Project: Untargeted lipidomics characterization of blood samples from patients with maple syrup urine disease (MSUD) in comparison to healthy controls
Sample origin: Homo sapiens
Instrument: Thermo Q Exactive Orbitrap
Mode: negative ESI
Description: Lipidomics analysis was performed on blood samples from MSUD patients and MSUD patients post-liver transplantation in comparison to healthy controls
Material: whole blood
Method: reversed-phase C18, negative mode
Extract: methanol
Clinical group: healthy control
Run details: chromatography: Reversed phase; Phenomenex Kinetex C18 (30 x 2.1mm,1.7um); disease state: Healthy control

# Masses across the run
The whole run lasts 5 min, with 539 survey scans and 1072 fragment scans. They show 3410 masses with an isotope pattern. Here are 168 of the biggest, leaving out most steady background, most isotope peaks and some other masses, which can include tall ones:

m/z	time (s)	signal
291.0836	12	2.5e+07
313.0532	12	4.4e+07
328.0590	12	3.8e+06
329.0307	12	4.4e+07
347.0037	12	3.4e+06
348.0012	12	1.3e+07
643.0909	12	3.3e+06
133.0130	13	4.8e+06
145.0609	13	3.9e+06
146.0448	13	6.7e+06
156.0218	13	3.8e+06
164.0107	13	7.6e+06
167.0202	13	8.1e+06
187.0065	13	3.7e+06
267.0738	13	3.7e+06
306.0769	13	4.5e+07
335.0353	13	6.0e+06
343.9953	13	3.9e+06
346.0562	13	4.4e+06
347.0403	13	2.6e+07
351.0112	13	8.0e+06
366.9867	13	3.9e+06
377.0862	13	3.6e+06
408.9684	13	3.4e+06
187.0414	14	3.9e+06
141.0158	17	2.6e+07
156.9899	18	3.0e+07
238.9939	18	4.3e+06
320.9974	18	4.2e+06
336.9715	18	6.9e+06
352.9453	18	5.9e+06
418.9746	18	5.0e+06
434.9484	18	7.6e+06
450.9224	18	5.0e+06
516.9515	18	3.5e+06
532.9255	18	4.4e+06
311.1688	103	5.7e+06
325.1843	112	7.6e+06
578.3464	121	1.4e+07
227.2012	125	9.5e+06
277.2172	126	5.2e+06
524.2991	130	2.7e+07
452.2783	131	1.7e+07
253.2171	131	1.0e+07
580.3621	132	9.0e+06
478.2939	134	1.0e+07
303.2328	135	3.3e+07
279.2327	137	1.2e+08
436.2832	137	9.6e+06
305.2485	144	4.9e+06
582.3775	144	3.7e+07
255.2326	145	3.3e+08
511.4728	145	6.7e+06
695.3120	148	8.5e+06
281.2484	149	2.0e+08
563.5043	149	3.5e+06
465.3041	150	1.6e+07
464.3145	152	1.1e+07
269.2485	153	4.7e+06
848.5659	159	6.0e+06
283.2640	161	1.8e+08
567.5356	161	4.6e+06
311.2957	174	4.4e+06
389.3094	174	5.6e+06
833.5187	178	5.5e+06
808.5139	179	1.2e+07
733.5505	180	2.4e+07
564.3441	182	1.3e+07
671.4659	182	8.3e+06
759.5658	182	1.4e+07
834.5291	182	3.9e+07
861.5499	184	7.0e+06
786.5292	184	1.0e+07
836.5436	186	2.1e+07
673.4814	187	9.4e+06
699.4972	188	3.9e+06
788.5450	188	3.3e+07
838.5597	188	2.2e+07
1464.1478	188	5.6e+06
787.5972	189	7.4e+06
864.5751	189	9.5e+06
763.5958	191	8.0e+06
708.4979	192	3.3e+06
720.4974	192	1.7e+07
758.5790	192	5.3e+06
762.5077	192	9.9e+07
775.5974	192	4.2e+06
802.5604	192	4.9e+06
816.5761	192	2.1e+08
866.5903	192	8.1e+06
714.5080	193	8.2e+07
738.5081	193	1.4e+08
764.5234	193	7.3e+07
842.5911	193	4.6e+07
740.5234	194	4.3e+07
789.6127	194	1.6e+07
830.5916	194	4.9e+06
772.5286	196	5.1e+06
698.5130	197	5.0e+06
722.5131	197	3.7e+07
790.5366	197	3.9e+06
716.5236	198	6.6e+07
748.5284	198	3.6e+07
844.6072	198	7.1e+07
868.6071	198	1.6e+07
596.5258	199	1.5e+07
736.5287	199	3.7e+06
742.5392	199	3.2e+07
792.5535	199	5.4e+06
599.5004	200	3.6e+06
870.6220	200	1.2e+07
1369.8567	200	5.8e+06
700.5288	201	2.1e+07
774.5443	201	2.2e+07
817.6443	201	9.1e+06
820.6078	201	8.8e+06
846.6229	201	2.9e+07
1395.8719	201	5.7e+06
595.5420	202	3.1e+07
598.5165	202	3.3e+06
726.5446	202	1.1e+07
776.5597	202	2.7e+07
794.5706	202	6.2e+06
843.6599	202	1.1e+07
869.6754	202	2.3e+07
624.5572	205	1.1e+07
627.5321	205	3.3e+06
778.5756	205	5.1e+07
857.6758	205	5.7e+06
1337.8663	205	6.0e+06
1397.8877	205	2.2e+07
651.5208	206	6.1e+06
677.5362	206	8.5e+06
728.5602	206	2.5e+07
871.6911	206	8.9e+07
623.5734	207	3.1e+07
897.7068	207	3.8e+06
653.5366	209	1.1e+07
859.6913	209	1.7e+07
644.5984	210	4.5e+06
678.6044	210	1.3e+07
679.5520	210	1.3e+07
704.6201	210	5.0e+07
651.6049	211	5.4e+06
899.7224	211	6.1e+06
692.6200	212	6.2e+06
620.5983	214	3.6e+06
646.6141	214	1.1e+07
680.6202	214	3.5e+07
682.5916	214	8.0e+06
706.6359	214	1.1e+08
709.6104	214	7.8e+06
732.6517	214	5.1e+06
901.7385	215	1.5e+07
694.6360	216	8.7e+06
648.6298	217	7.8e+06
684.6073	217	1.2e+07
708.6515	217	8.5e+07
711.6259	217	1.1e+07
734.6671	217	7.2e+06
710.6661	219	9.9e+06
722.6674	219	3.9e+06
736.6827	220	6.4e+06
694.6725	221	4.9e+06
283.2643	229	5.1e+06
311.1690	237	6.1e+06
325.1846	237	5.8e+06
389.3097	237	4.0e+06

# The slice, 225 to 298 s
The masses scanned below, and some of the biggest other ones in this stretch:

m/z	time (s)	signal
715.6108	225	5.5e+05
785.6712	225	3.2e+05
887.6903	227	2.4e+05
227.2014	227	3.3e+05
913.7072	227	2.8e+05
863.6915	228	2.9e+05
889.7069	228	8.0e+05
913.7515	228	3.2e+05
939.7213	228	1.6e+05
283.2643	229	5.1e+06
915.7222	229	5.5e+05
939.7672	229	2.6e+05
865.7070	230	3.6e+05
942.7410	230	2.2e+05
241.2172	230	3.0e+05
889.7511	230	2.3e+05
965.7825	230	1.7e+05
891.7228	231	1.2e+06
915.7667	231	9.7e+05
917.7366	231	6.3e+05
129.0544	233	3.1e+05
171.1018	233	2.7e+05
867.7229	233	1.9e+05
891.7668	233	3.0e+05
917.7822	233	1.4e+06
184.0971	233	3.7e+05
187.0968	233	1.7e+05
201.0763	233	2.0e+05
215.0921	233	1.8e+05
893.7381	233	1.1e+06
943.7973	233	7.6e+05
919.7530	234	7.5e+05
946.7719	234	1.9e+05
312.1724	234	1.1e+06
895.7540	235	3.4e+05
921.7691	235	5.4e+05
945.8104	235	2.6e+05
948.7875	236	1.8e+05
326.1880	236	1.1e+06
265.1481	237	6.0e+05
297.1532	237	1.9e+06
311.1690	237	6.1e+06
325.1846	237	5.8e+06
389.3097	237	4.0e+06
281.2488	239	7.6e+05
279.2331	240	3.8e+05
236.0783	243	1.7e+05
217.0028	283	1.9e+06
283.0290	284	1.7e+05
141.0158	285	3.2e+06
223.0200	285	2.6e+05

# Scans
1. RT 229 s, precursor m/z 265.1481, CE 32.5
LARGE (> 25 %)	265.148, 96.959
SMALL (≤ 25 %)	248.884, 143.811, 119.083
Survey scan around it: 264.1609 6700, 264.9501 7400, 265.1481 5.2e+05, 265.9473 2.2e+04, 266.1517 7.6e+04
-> Tentative composition C12H25O4S-.

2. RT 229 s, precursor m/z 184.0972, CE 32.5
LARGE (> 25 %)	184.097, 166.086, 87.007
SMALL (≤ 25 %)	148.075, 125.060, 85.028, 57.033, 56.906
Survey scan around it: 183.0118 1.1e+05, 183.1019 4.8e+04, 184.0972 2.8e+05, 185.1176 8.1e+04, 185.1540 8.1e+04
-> Neutral losses: H2O to 166.086, 2 H2O to 148.075. No formula scored well. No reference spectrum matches.

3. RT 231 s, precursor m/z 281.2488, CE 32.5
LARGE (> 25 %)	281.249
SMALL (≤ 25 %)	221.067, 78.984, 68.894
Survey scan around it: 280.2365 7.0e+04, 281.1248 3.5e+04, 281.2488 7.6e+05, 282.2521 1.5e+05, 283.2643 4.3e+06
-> Tentative composition C18H33O2-.

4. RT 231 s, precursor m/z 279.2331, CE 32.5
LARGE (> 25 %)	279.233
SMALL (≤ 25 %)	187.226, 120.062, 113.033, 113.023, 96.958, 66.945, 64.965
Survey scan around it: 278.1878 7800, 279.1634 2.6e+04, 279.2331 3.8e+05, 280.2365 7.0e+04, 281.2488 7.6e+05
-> Tentative composition C18H31O2-.

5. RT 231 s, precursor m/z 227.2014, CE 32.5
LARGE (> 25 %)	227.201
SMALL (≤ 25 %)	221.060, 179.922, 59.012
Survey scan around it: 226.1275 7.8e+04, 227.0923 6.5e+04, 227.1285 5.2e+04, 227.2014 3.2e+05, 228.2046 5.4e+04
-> Tentative composition C14H27O2-.

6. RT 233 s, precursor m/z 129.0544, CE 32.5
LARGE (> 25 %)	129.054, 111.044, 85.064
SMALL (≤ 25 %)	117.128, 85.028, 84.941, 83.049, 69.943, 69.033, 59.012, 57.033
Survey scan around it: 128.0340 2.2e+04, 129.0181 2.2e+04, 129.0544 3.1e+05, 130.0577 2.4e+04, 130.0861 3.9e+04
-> Neutral losses: H2O to 111.044, CO2 to 85.064. No formula scored well. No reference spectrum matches.

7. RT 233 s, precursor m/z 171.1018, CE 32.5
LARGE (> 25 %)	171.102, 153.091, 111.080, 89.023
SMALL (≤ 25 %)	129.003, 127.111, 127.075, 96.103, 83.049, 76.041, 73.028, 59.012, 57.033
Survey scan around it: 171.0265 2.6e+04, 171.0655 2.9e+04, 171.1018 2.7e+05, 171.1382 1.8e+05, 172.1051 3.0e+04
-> Tentative composition C9H15O3-.

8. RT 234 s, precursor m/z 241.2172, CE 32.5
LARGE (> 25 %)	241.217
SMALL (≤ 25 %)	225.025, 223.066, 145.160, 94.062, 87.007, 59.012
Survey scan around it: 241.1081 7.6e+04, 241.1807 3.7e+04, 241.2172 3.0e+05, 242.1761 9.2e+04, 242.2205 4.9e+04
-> Tentative composition C15H29O2-.

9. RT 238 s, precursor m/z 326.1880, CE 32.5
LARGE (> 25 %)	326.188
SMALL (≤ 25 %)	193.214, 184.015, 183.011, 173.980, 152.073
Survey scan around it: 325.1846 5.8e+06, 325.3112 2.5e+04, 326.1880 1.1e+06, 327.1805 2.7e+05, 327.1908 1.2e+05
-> Composition C18H29O3S-; not identified further. The selected precursor is its M+1 isotope peak.

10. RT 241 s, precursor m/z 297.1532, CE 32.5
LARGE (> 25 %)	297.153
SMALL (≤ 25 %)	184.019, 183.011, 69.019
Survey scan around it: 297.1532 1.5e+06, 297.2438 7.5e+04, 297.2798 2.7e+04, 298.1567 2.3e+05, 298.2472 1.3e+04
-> Ion C16H25O3S-, likely [M-H]- of C16H26O3S; structure open. Class: Benzene and substituted derivatives.
Ranked candidates for C16H26O3S [M-H]-:
- 0.23 4-decan-3-ylbenzenesulfonic acid, CCCCCCCC(CC)c1ccc(S(=O)(=O)O)cc1
- 0.04 4-(7-methylnonan-3-yl)benzenesulfonic acid, CCC(C)CCCC(CC)c1ccc(S(=O)(=O)O)cc1
- 0.73 something else
Fragment ions:
- 183.011 C8H7O3S-
- 297.153 precursor

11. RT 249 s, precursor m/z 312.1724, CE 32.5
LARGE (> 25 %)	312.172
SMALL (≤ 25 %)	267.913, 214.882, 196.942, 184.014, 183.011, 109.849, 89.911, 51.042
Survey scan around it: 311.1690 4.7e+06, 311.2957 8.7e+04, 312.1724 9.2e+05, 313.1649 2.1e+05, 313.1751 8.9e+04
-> Composition C17H27O3S-; not identified further. The selected precursor is its M+1 isotope peak.

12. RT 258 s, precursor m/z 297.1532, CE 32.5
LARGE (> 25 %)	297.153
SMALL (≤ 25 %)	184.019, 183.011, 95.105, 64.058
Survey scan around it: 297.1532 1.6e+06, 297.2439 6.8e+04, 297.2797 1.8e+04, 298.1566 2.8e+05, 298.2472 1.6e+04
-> Ion C16H25O3S-, likely [M-H]- of C16H26O3S; structure open.
Ranked candidates for C16H26O3S [M-H]-:
- 0.20 4-decan-3-ylbenzenesulfonic acid, CCCCCCCC(CC)c1ccc(S(=O)(=O)O)cc1
- 0.04 4-decylbenzenesulfonic acid, CCCCCCCCCCc1ccc(S(=O)(=O)O)cc1
- 0.04 4-(7-methylnonan-3-yl)benzenesulfonic acid, CCC(C)CCCC(CC)c1ccc(S(=O)(=O)O)cc1
- 0.72 something else
Fragment ions:
- 183.011 C8H7O3S-
- 184.019 C8H8O3S-•
- 297.153 precursor

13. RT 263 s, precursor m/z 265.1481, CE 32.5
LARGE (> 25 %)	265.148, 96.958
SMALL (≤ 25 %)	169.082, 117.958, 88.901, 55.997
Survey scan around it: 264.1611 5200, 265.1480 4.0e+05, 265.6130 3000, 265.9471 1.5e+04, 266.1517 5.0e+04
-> Ion C12H25O4S-, likely [M-H]- of C12H26O4S; structure open.

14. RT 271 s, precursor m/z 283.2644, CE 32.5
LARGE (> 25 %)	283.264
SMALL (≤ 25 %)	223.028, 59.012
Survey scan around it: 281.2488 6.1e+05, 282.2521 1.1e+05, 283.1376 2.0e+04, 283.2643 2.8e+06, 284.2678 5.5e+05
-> Composition C18H35O2-; not identified further. This scan alone may not settle the call.

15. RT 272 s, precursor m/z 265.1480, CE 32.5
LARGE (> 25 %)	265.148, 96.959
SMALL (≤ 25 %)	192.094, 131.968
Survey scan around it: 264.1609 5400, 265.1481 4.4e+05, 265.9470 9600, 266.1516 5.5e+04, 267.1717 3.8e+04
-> Tentative composition C12H25O4S-.

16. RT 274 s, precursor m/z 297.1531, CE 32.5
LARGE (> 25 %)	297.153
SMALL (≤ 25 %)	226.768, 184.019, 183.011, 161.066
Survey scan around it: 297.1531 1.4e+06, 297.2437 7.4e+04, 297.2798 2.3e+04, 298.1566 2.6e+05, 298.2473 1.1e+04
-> Tentative composition C16H25O3S-.
Ranked candidates for C16H26O3S [M-H]-:
- 0.11 4-decan-3-ylbenzenesulfonic acid, CCCCCCCC(CC)c1ccc(S(=O)(=O)O)cc1
- 0.05 4-decylbenzenesulfonic acid, CCCCCCCCCCc1ccc(S(=O)(=O)O)cc1
- 0.84 something else
Fragment ions:
- 183.011 C8H7O3S-
- 184.019 C8H8O3S-•
- 297.153 precursor

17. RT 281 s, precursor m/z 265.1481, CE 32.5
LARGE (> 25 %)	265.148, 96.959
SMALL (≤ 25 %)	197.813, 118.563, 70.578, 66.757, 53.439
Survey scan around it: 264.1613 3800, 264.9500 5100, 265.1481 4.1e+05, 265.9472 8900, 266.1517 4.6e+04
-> Composition C12H25O4S-; not identified further. This scan alone may not settle the call.

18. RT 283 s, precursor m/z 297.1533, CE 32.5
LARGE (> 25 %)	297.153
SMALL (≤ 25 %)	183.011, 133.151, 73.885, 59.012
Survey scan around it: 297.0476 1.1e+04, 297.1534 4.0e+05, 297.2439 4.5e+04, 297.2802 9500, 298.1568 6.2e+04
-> Ion C16H25O3S-, likely [M-H]- of C16H26O3S; structure open. Class: Benzene and substituted derivatives. This scan alone may not settle the call.
Ranked candidates for C16H26O3S [M-H]-:
- 0.17 4-decan-3-ylbenzenesulfonic acid, CCCCCCCC(CC)c1ccc(S(=O)(=O)O)cc1
- 0.06 4-decan-2-ylbenzenesulfonic acid, CCCCCCCCC(C)c1ccc(S(=O)(=O)O)cc1
- 0.04 4-decylbenzenesulfonic acid, CCCCCCCCCCc1ccc(S(=O)(=O)O)cc1
- 0.04 4-decan-5-ylbenzenesulfonic acid, CCCCCC(CCCC)c1ccc(S(=O)(=O)O)cc1
- 0.03 C10-LAS, CCCCCCC(CCC)c1ccc(S(=O)(=O)O)cc1
- 0.66 something else
Fragment ions:
- 183.011 C8H7O3S-
- 297.153 precursor

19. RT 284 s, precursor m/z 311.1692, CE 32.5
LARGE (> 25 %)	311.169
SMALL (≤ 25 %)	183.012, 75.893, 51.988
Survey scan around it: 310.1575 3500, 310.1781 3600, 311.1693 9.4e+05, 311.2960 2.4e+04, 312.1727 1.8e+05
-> Ion C17H27O3S-, likely [M-H]- of C17H28O3S; structure open. Class: Benzene and substituted derivatives. This scan alone may not settle the call.
Ranked candidates for C17H28O3S [M-H]-:
- 0.12 4-undecan-3-ylbenzenesulfonic acid, CCCCCCCCC(CC)c1ccc(S(=O)(=O)O)cc1
- 0.10 4-undecan-6-ylbenzenesulfonic acid, CCCCCC(CCCCC)c1ccc(S(=O)(=O)O)cc1
- 0.06 C11-LAS, CCCCCCC(CCCC)c1ccc(S(=O)(=O)O)cc1
- 0.06 4-undecan-2-ylbenzenesulfonic acid, CCCCCCCCCC(C)c1ccc(S(=O)(=O)O)cc1
- 0.66 something else
Fragment ions:
- 183.012 C8H7O3S-
- 311.169 precursor

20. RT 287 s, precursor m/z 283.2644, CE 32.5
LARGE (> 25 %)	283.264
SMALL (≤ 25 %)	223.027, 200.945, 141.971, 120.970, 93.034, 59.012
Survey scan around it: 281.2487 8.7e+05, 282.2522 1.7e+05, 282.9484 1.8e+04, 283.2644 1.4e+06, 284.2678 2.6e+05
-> Ion C18H35O2-, likely [M-H]- of C18H36O2; structure open.

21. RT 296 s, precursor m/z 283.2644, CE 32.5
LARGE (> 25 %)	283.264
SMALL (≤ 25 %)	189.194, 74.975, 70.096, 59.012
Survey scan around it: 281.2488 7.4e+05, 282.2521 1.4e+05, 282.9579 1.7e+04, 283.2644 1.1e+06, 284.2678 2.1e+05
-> Ion C18H35O2-, likely [M-H]- of C18H36O2; structure open.

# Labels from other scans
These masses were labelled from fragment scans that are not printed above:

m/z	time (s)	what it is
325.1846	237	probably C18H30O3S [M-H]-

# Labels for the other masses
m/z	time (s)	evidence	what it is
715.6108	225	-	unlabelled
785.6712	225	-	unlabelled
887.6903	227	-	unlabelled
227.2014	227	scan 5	tentatively C14H27O2-
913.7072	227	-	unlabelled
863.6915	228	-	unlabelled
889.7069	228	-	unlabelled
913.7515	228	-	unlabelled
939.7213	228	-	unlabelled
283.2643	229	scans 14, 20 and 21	probably C18H36O2 [M-H]-
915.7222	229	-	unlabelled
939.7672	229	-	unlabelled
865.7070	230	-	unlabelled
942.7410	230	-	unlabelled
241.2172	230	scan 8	tentatively C15H29O2-
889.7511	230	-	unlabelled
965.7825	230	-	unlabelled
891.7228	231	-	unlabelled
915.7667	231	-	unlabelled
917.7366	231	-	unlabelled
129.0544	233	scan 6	unlabelled
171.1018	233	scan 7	tentatively C9H15O3-
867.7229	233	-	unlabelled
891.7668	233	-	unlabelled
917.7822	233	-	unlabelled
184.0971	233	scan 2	unlabelled
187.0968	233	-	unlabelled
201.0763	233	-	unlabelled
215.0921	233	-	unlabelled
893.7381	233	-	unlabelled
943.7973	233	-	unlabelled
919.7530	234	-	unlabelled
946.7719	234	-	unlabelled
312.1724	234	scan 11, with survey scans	probably an isotope peak of 311.1690
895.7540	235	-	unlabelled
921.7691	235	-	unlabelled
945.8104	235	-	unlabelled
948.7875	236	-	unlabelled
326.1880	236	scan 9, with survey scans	probably an isotope peak of 325.1846
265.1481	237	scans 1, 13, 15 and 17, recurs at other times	probably C12H26O4S [M-H]- (perhaps background, or a peak's tail)
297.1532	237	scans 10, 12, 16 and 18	probably C16H26O3S [M-H]-
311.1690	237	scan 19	probably C17H28O3S [M-H]-
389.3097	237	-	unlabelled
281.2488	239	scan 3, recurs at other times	tentatively C18H33O2- (perhaps background, or a peak's tail)
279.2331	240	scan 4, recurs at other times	tentatively C18H31O2- (perhaps background, or a peak's tail)
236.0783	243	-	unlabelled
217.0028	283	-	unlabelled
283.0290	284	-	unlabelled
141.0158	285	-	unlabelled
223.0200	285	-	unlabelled